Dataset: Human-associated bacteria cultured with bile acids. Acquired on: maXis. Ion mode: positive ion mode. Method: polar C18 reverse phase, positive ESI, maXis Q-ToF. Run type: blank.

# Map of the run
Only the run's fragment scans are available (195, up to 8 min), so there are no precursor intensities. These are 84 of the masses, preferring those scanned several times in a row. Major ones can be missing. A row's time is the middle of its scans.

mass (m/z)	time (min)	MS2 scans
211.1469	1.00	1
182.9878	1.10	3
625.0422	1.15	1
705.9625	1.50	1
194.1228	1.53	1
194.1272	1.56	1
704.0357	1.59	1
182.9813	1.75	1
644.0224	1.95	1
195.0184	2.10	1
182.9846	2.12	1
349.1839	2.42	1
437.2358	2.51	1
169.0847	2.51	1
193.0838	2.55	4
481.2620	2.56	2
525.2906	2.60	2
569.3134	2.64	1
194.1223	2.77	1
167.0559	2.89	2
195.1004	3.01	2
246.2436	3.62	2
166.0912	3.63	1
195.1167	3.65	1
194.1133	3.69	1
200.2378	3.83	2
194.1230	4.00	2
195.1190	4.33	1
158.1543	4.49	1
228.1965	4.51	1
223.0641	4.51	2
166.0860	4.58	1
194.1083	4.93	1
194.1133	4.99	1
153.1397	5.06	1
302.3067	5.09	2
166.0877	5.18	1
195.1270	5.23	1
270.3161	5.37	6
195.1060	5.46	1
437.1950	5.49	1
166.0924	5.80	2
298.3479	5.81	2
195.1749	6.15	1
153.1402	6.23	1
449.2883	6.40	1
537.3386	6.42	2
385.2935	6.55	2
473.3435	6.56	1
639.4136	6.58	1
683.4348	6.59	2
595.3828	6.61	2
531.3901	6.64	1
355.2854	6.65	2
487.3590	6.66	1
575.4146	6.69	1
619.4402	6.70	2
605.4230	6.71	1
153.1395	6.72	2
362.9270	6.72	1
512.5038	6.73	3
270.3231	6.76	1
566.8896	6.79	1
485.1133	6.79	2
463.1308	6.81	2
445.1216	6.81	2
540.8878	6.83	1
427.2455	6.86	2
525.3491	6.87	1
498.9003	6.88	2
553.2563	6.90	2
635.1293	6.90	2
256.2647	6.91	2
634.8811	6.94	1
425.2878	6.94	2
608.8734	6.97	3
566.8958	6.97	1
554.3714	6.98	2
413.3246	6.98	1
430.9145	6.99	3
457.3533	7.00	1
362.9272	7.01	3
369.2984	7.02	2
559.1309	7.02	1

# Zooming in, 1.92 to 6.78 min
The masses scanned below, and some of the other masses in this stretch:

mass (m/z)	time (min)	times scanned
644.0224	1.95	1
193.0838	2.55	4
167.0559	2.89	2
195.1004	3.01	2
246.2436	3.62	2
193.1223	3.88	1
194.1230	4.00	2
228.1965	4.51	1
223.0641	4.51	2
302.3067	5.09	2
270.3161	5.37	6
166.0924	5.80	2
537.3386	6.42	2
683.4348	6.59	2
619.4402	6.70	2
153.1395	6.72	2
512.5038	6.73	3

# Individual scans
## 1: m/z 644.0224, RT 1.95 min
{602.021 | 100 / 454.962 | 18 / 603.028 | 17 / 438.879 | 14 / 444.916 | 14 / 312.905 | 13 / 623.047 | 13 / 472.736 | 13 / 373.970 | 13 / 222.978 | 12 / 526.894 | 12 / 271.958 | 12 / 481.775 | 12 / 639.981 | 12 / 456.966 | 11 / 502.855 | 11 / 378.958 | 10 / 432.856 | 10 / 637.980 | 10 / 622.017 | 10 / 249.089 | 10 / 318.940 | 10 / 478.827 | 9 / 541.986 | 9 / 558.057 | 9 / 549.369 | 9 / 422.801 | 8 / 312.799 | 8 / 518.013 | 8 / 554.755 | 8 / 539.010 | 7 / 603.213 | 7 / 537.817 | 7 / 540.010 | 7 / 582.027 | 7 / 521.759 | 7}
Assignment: Likely inorganic or metal-containing ion.

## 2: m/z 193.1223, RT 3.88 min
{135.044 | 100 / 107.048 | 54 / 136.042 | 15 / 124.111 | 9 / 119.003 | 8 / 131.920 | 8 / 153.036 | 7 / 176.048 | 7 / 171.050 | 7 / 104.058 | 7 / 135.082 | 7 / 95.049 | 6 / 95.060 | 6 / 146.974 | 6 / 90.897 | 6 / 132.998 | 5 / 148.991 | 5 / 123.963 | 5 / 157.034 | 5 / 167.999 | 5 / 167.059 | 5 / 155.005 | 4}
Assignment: The ion is C12H17O2+.
Annotated peaks: 95.049 = C6H7O+; 107.048 = C7H7O+; 135.044 = C8H7O2+

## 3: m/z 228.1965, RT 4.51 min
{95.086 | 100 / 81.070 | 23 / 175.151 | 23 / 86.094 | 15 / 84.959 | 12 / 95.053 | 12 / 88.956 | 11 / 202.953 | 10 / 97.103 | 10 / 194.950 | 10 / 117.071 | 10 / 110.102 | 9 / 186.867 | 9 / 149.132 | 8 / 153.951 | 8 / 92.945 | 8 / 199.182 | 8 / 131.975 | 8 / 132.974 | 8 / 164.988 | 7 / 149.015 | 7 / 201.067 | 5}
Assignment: The ion is C13H26NO2+.
Annotated peaks: 81.070 = C6H9+; 95.086 = C7H11+; 149.132 = C11H17+

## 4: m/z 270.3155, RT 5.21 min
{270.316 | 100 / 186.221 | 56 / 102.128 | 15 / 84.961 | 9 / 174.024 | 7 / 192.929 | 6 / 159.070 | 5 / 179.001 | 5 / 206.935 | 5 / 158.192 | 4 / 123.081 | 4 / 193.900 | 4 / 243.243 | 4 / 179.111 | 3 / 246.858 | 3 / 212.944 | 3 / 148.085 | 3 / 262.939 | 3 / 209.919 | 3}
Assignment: The ion is C18H40N+.
Annotated peaks: 102.128 = C6H16N+; 186.221 = C12H28N+; 270.316 = C18H40N+ (precursor)

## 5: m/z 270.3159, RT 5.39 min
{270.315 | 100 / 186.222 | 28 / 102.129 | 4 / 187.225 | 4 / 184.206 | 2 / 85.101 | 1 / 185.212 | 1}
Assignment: The ion is C18H40N+. Likely class: Organonitrogen compounds.
Annotated peaks: 85.101 = C6H13+; 184.206 = C12H26N+; 186.222 = C12H28N+; 270.315 = C18H40N+ (precursor)

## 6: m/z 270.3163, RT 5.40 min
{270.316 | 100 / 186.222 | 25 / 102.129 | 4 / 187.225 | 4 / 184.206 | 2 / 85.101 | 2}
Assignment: The ion is C18H40N+. Likely class: Organonitrogen compounds.
Annotated peaks: 85.101 = C6H13+; 184.206 = C12H26N+; 186.222 = C12H28N+; 270.316 = C18H40N+ (precursor)

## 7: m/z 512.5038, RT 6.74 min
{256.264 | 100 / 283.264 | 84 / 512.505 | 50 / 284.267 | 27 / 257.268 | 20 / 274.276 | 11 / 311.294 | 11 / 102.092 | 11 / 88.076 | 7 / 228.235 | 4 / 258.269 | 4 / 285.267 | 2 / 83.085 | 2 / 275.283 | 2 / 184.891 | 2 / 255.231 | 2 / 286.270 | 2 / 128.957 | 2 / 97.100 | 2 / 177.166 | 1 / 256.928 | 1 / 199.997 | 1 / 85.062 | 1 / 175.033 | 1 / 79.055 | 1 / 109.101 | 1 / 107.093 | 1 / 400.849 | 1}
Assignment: The ion is C32H66NO3+.
Annotated peaks: 88.076 = C4H10NO+; 102.092 = C5H12NO+; 256.264 = C16H34NO+; 283.264 = C18H35O2+; 311.294 = C20H39O2+; 512.505 = C32H66NO3+ (precursor)

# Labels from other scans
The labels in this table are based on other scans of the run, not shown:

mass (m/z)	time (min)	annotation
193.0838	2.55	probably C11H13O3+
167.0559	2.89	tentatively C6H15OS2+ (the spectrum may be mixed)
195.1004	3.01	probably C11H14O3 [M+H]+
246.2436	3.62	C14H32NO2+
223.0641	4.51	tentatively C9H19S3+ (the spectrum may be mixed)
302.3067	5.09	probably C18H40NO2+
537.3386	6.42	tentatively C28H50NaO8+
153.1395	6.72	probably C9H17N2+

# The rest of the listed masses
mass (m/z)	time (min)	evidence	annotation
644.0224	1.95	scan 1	probably an inorganic or metal-containing ion
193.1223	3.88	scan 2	C12H17O2+
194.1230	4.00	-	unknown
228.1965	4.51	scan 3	C13H26NO2+
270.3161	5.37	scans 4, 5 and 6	C18H40N+
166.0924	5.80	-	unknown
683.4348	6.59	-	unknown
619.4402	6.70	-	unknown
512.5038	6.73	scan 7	C32H66NO3+